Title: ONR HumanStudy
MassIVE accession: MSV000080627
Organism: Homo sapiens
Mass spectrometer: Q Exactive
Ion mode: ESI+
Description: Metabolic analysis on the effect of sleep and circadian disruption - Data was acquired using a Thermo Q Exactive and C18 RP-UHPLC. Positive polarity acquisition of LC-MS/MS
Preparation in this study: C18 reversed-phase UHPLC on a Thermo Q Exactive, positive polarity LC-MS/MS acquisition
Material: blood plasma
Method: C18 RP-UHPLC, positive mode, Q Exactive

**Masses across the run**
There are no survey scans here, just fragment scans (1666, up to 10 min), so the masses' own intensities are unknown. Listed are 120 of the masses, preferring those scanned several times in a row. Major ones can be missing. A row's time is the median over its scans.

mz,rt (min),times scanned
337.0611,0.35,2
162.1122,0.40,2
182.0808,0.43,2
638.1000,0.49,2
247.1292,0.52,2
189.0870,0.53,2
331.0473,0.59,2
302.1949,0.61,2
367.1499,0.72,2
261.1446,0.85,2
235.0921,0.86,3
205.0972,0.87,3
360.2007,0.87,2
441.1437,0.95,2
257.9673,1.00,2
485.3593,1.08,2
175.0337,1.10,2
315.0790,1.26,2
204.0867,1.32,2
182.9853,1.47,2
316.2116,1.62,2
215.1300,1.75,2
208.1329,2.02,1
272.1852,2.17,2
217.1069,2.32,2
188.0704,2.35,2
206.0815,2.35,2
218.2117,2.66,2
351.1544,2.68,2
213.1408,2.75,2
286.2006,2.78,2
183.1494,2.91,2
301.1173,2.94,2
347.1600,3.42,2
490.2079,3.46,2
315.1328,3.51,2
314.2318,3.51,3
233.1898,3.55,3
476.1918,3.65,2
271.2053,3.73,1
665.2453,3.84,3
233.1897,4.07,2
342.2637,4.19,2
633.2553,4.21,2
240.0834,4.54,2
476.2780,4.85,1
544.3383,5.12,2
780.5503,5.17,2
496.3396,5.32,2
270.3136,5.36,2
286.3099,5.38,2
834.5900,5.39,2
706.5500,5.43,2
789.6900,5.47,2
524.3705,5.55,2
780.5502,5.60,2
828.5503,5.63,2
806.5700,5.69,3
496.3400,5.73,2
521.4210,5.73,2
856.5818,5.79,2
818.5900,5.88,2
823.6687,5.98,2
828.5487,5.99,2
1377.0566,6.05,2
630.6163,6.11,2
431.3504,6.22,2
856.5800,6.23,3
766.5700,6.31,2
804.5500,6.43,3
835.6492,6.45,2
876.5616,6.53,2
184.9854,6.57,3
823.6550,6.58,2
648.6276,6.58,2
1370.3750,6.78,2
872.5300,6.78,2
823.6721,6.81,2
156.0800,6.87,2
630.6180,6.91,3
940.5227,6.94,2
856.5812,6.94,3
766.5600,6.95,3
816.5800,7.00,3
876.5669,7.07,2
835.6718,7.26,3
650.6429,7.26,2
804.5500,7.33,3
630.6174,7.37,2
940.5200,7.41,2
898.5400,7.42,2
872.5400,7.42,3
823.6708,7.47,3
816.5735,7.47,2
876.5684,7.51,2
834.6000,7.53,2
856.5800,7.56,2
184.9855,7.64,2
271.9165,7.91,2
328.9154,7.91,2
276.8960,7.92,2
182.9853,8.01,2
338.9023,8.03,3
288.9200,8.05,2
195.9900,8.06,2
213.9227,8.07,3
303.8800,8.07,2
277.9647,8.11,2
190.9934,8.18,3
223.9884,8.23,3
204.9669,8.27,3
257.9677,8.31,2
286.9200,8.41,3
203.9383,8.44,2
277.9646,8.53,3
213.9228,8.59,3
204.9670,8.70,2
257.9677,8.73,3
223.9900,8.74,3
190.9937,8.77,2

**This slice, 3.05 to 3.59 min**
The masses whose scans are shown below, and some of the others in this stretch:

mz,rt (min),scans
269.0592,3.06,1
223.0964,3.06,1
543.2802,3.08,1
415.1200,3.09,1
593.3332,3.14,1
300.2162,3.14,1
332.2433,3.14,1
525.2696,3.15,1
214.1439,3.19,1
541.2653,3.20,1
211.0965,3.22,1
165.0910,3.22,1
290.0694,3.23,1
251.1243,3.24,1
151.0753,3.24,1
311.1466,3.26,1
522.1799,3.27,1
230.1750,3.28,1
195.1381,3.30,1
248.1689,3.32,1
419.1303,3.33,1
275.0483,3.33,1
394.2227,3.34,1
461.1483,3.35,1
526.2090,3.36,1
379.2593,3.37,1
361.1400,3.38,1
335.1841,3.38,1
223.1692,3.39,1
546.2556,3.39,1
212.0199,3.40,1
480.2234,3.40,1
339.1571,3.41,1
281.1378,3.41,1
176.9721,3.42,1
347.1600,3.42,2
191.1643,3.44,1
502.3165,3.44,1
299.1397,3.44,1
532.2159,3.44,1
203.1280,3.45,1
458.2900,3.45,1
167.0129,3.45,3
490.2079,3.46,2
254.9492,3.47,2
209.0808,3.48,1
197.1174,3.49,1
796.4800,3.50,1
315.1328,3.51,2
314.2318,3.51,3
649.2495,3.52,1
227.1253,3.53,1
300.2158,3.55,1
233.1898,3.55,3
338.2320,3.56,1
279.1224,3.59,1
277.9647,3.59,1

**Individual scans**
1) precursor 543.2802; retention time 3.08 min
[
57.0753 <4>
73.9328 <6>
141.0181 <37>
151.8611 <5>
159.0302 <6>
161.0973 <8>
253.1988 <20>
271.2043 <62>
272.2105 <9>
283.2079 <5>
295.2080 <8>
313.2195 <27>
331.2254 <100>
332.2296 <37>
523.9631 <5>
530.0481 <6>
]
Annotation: Likely formula C27H42O11 ([M+H]+, ion C27H43O11+). Class: Steroids and steroid derivatives. This scan alone may not settle the call.
Candidates for C27H42O11 [M+H]+, with the chance of each:
- CC12CCC(OC3OC(C(=O)O)C(O)C(O)C3O)CC1CCC1C2C(=O)CC2(C)C1CCC2(O)C(O)CO: 0.18
- Cortolone-3-glucuronide, CC12CC(OC3OC(C(=O)O)C(O)C(O)C3O)CCC1CCC1C2C(=O)CC2(C)C1CCC2(O)C(O)CO: 0.10
- CC12CCC(O)CC1CCC1C2C(O)CC2(C)C1CCC2(O)C(=O)COC1OC(C(=O)O)C(O)C(O)C1O: 0.04
- other: 0.68
Peak formulas, by exact mass:
- 141.0181 C6H5O4+
- 271.2043 C19H27O+
- 331.2254 C21H31O3+

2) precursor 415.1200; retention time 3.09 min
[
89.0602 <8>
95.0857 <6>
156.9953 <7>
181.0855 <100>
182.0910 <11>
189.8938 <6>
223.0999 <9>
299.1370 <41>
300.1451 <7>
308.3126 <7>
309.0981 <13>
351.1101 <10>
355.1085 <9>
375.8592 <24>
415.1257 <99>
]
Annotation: Low-mass fragments fit 95.0857 C7H11+, 89.0602 C4H9O2+.

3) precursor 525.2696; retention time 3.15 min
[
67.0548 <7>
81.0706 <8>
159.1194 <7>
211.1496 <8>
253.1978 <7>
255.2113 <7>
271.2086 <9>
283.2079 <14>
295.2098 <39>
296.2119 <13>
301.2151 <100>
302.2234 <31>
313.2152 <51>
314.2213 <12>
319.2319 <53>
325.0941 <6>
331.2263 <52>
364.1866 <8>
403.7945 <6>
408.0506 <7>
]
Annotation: Best ion formula, uncertain: C27H41O10+.
Candidates for C27H40O10 [M+H]+, with the chance of each:
- CC12CCC(=O)CC1CCC1C2CCC2(C)C1CCC2(O)C(=O)COC1OC(C(=O)O)C(O)C(O)C1O (in silico): 0.13
- other: 0.87
Peak formulas, by exact mass:
- 67.0548 C5H7+
- 81.0706 C6H9+
- 255.2113 C19H27+
- 295.2098 C14H31O6+
- 301.2151 C20H29O2+
- 302.2234 C20H30O2+•
- 313.2152 C21H29O2+
- 331.2263 C21H31O3+

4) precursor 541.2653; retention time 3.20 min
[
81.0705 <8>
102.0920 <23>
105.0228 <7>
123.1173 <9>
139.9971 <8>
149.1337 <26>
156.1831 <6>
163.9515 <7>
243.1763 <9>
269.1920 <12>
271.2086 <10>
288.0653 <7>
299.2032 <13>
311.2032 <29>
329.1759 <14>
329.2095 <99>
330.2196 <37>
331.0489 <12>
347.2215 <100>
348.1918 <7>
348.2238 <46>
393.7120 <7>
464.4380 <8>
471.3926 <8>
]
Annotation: Best ion formula, uncertain: C27H41O11+. This ion alone may not settle the call.
Peak formulas, by exact mass:
- 81.0705 C6H9+
- 123.1173 C9H15+
- 329.1759 C20H25O4+
- 329.2095 C21H29O3+
- 330.2196 C21H30O3+•
- 347.2215 C21H31O4+

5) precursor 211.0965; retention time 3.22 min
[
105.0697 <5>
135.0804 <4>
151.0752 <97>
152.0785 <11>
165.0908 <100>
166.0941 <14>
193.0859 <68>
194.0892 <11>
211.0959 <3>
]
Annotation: [M+H]+ of C11H14O4; a weak lead is 3-(3,5-dimethoxyphenyl)propanoic acid, COc1cc(CCC(=O)O)cc(OC)c1 or something close to it.
Candidates for C11H14O4 [M+H]+, with the chance of each:
- 3-(3,5-dimethoxyphenyl)propanoic acid, COc1cc(CCC(=O)O)cc(OC)c1: 0.38
- other: 0.62
Peak formulas, by exact mass:
- 105.0697 C8H9+
- 151.0752 C9H11O2+ (loss of C2H4O2)
- 165.0908 C10H13O2+ (loss of CH2O2)
- 193.0859 C11H13O3+ (loss of H2O)
- 211.0959 C11H15O4+ (precursor)

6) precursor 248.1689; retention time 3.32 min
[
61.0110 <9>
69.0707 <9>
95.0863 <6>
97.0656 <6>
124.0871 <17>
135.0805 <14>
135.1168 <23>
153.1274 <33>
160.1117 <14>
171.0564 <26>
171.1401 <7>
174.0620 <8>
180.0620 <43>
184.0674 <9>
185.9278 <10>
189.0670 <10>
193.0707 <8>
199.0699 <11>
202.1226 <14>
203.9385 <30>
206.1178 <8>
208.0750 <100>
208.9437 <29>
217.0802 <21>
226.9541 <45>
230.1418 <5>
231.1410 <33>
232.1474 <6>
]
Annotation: Low-mass fragments fit 69.0707 C5H9+.

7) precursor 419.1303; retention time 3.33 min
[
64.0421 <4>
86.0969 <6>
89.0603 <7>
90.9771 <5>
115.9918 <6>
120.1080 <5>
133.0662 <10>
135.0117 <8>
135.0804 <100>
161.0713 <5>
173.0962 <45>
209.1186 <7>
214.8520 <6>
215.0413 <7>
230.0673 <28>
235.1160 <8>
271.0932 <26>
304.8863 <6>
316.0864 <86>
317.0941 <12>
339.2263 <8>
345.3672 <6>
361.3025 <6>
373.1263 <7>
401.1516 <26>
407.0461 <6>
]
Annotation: Formula candidates: C16H23N2O11+ 0.52; C17H27N2O6S2+ 0.22. The first would be C16H22N2O11 as [M+H]+. Assuming C16H23N2O11+: assigned ions: 373.1263 C15H21N2O9+, 316.0864 C9H18NO11+, 271.0932 C11H15N2O6+, 235.1160 C10H19O6+, 230.0673 C9H12NO6+, 173.0962 C12H13O+, 161.0713 C9H9N2O+, 135.0804 C9H11O+, 89.0603 C4H9O2+, 86.0969 C5H12N+.

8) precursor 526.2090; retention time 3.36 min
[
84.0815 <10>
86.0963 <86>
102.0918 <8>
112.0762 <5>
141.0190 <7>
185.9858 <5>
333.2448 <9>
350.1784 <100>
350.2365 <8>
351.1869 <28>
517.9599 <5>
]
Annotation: Mass differences fit C6H8O6 to 350.1784. Low-mass fragments fit 141.0190 C6H5O4+, 112.0762 C6H10NO+, 102.0918 C5H12NO+, 86.0963 C5H12N+, 84.0815 C5H10N+.

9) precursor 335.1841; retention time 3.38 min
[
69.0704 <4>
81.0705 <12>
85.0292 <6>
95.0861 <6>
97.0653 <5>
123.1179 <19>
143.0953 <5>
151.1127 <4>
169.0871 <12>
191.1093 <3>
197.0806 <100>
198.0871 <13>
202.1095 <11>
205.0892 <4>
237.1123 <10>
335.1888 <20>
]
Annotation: Best ion formula, uncertain: C17H28NaO5+. This scan alone may not settle the call.
Peak formulas, by exact mass:
- 81.0705 C6H9+
- 85.0292 C4H5O2+
- 95.0861 C7H11+
- 97.0653 C6H9O+
- 123.1179 C9H15+
- 197.0806 C10H13O4+
- 237.1123 C13H17O4+

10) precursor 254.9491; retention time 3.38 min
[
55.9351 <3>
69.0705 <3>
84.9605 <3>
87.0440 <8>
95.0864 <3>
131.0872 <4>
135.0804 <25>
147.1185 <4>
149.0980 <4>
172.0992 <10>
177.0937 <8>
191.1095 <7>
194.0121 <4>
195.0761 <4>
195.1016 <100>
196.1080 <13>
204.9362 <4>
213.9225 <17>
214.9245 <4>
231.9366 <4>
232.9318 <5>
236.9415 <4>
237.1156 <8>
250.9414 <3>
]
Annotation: Likely iron adduct ion: FeC4H9NO6S+. This scan alone may not settle the call.

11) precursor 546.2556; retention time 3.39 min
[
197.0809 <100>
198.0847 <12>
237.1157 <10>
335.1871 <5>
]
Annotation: Best ion formula, uncertain: C25H40NO12+. This spectrum alone may not be enough to confirm it.
Peak formulas, by exact mass:
- 197.0809 C10H13O4+
- 237.1157 C16H15NO+•

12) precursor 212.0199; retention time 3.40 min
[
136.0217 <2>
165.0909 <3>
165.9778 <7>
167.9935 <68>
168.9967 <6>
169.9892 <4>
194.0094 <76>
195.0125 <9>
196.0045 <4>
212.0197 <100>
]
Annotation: Likely 2-(1,3-benzothiazol-2-ylsulfanyl)ethanol, OCCSc1nc2ccccc2s1 (C9H9NOS2, [M+H]+). Class: Benzothiazoles.
Candidates for C9H9NOS2 [M+H]+, with the chance of each:
- 2-(1,3-benzothiazol-2-ylsulfanyl)ethanol, OCCSc1nc2ccccc2s1: 0.78
- other: 0.22
Peak formulas, by exact mass:
- 165.9778 C7H4NS2+ (loss of C2H6O)
- 167.9935 C7H6NS2+ (loss of C2H4O)
- 194.0094 C9H8NS2+ (loss of H2O)
- 212.0197 C9H10NOS2+ (precursor)

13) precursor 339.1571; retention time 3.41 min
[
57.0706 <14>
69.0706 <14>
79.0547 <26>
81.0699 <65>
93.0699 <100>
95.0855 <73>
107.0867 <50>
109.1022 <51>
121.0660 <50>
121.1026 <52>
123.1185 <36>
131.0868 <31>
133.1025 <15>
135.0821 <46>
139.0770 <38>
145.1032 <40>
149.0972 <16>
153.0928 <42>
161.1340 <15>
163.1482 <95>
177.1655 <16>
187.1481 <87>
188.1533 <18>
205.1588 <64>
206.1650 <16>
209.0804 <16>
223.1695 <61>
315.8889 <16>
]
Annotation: Best ion formula, uncertain: C14H28O7P+. This ion alone may not settle the call.

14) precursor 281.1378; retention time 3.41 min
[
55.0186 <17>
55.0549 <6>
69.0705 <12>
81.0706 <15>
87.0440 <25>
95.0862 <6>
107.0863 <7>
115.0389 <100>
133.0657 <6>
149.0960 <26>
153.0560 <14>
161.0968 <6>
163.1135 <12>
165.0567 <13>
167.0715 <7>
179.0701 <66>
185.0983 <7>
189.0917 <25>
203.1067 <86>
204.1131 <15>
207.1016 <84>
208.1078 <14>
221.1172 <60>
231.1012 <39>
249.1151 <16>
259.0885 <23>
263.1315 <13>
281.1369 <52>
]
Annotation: Best ion formula, uncertain: C15H21O5+.
Peak formulas, by exact mass:
- 55.0186 C3H3O+
- 55.0549 C4H7+
- 69.0705 C5H9+
- 81.0706 C6H9+
- 87.0440 C4H7O2+
- 95.0862 C7H11+
- 107.0863 C8H11+
- 115.0389 C5H7O3+
- 133.0657 C9H9O+
- 149.0960 C10H13O+
- 161.0968 C11H13O+
- 179.0701 C10H11O3+
- 189.0917 C12H13O2+ (loss of C3H8O3)
- 203.1067 C13H15O2+ (loss of C2H6O3)
- 204.1131 C13H16O2+•
- 207.1016 C12H15O3+ (loss of C3H6O2)
- 221.1172 C13H17O3+ (loss of C2H4O2)
- 231.1012 C14H15O3+
- 281.1369 C15H21O5+ (precursor)

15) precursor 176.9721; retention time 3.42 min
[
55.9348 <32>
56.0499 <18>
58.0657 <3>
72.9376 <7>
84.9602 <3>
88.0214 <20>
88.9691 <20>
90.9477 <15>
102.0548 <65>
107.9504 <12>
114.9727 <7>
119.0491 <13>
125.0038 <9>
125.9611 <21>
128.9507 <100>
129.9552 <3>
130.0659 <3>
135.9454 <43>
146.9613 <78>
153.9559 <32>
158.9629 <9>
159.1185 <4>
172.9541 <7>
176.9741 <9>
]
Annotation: Likely inorganic or metal-containing ion.

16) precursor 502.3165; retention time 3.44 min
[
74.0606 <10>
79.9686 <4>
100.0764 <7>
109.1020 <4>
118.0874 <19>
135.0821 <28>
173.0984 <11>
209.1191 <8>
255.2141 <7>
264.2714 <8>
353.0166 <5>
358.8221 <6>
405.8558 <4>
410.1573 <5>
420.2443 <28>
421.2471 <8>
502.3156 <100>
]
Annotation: Low-mass fragments fit 109.1020 C8H13+, 100.0764 C5H10NO+, 74.0606 C3H8NO+.

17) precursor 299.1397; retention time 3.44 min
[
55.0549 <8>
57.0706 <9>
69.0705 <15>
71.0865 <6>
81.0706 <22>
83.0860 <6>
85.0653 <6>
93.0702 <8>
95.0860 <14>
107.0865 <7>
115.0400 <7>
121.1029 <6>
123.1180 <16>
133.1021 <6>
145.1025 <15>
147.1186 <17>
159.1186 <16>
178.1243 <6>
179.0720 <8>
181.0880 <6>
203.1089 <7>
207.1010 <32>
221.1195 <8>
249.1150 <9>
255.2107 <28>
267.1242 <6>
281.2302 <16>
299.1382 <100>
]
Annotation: Best ion formula, uncertain: C17H19N2O3+. This scan alone may not settle the call.
Peak formulas, by exact mass:
- 55.0549 C4H7+
- 57.0706 C4H9+
- 69.0705 C5H9+
- 71.0865 C5H11+
- 81.0706 C6H9+
- 83.0860 C6H11+
- 85.0653 C5H9O+
- 93.0702 C7H9+
- 95.0860 C7H11+
- 107.0865 C8H11+
- 133.1021 C10H13+
- 179.0720 C13H9N+•
- 181.0880 C13H11N+•
- 207.1010 C12H15O3+ (loss of C5H4N2)
- 221.1195 C16H15N+•
- 299.1382 C17H19N2O3+ (precursor)

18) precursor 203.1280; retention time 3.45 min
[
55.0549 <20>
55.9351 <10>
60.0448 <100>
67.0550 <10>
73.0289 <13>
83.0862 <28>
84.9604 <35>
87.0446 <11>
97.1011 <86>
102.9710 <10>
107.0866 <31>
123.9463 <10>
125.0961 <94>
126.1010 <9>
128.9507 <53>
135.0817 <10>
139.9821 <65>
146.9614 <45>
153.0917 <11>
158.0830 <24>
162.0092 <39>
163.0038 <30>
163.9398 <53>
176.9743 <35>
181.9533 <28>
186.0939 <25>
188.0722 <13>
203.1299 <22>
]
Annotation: Best ion formula, uncertain: C10H19O4+. Some main peaks are unassigned, so the spectrum may be mixed.

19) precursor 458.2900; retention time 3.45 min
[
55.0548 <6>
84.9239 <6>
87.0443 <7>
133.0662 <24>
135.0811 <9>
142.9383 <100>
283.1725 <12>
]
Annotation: Composition C27H40NO5+; not identified further. This scan alone may not settle the call. Some main peaks are unassigned, so the spectrum may be mixed.

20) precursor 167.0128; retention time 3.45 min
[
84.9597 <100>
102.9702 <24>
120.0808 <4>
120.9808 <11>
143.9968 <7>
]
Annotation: Likely inorganic or metal-containing ion.

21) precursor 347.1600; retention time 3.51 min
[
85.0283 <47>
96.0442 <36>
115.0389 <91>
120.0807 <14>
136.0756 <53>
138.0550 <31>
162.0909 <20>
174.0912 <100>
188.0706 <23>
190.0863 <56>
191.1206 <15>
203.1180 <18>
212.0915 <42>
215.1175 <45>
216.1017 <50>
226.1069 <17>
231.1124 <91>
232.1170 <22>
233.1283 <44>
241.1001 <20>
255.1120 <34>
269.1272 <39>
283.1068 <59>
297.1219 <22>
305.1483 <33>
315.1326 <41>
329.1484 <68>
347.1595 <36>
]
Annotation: Likely formula C18H22N2O5 ([M+H]+, ion C18H23N2O5+).
Peak formulas, by exact mass:
- 85.0283 C4H5O2+
- 96.0442 C5H6NO+
- 115.0389 C5H7O3+
- 120.0807 C8H10N+
- 136.0756 C8H10NO+
- 138.0550 C7H8NO2+
- 162.0909 C10H12NO+
- 174.0912 C11H12NO+
- 188.0706 C11H10NO2+
- 190.0863 C11H12NO2+
- 203.1180 C12H15N2O+
- 212.0915 C10H14NO4+
- 215.1175 C13H15N2O+
- 216.1017 C13H14NO2+
- 226.1069 C11H16NO4+
- 231.1124 C13H15N2O2+
- 233.1283 C13H17N2O2+
- 255.1120 C15H15N2O2+ (loss of C3H8O3)
- 269.1272 C16H17N2O2+ (loss of C2H6O3)
- 283.1068 C16H15N2O3+
- 297.1219 C17H17N2O3+
- 305.1483 C16H21N2O4+ (loss of C2H2O)
- 315.1326 C17H19N2O4+ (loss of CH4O)
- 329.1484 C18H21N2O4+ (loss of H2O)
- 347.1595 C18H23N2O5+ (precursor)

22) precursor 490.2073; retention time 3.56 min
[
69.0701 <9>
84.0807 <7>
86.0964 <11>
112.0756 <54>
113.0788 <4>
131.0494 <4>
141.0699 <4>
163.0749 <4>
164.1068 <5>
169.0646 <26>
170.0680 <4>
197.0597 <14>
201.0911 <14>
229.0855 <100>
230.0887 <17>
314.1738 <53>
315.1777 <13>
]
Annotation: Likely formula C25H31NO9 ([M+H]+, ion C25H32NO9+).
Candidates for C25H31NO9 [M+H]+, with the chance of each:
- COc1cc(C=CC=CC=CC(=O)N2CCCCC2)ccc1OC1OC(C(=O)O)C(O)C(O)C1O (in silico): 0.15
- other: 0.85
Peak formulas, by exact mass:
- 69.0701 C5H9+
- 84.0807 C5H10N+
- 86.0964 C5H12N+
- 112.0756 C6H10NO+
- 164.1068 C10H14NO+
- 169.0646 C12H9O+
- 197.0597 C13H9O2+
- 201.0911 C13H13O2+
- 229.0855 C14H13O3+
- 314.1738 C19H24NO3+

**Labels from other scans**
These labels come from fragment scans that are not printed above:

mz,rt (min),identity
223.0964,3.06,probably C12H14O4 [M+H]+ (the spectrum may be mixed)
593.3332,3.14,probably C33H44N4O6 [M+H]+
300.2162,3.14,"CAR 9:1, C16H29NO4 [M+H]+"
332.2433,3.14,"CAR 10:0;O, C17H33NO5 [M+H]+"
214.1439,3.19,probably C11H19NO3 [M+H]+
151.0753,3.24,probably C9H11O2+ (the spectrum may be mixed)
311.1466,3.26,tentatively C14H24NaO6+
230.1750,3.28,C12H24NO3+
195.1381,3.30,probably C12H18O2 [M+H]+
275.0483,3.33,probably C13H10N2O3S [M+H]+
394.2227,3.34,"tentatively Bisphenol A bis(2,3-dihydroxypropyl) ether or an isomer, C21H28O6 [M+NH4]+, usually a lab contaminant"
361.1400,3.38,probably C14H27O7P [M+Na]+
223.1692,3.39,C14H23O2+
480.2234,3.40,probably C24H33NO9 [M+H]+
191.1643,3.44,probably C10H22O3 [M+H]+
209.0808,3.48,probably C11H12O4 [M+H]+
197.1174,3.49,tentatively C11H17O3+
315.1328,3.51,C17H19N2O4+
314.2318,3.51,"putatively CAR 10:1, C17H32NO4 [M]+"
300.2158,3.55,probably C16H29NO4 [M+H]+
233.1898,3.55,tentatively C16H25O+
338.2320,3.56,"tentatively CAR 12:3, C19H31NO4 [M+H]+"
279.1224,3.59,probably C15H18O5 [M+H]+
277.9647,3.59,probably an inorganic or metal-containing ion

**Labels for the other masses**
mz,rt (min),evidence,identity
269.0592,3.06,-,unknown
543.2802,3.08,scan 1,probably C27H42O11 [M+H]+
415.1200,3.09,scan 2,unknown
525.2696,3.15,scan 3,tentatively C27H41O10+
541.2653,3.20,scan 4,tentatively C27H41O11+
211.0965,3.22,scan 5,"tentatively 3-(3,5-dimethoxyphenyl)propanoic acid or an isomer, C11H14O4 [M+H]+"
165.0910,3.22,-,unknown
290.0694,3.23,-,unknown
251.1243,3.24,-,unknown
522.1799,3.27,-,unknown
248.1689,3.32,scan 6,unknown
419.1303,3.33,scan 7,unknown
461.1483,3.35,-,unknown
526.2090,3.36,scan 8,unknown
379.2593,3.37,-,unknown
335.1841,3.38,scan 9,tentatively C17H28NaO5+
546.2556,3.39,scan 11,tentatively C25H40NO12+
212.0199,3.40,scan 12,"likely 2-(1,3-benzothiazol-2-ylsulfanyl)ethanol, C9H9NOS2 [M+H]+, usually a lab contaminant"
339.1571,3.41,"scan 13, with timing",probably [M+H]+ of the molecule that gives 361.1400 (C14H27O7P)
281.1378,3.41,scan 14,tentatively C15H21O5+
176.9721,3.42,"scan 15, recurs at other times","probably an inorganic or metal-containing ion (perhaps background, or a peak's tail)"
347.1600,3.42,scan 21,probably C18H22N2O5 [M+H]+
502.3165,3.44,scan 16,unknown
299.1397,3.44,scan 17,tentatively C17H19N2O3+
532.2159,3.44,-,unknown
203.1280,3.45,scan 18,tentatively C10H19O4+ (the spectrum may be mixed)
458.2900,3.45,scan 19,probably C27H40NO5+ (the spectrum may be mixed)
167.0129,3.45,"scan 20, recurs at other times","probably an inorganic or metal-containing ion (perhaps background, or a peak's tail)"
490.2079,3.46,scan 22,probably C25H31NO9 [M+H]+
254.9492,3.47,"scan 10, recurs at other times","probably an iron adduct ion (perhaps background, or a peak's tail)"
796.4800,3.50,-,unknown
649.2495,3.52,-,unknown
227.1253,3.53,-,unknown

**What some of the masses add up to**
- At 3.38 min, 2 masses probably come from one molecule, C14H27O7P: 361.1400 [M+Na]+ and 339.1571 [M+H]+.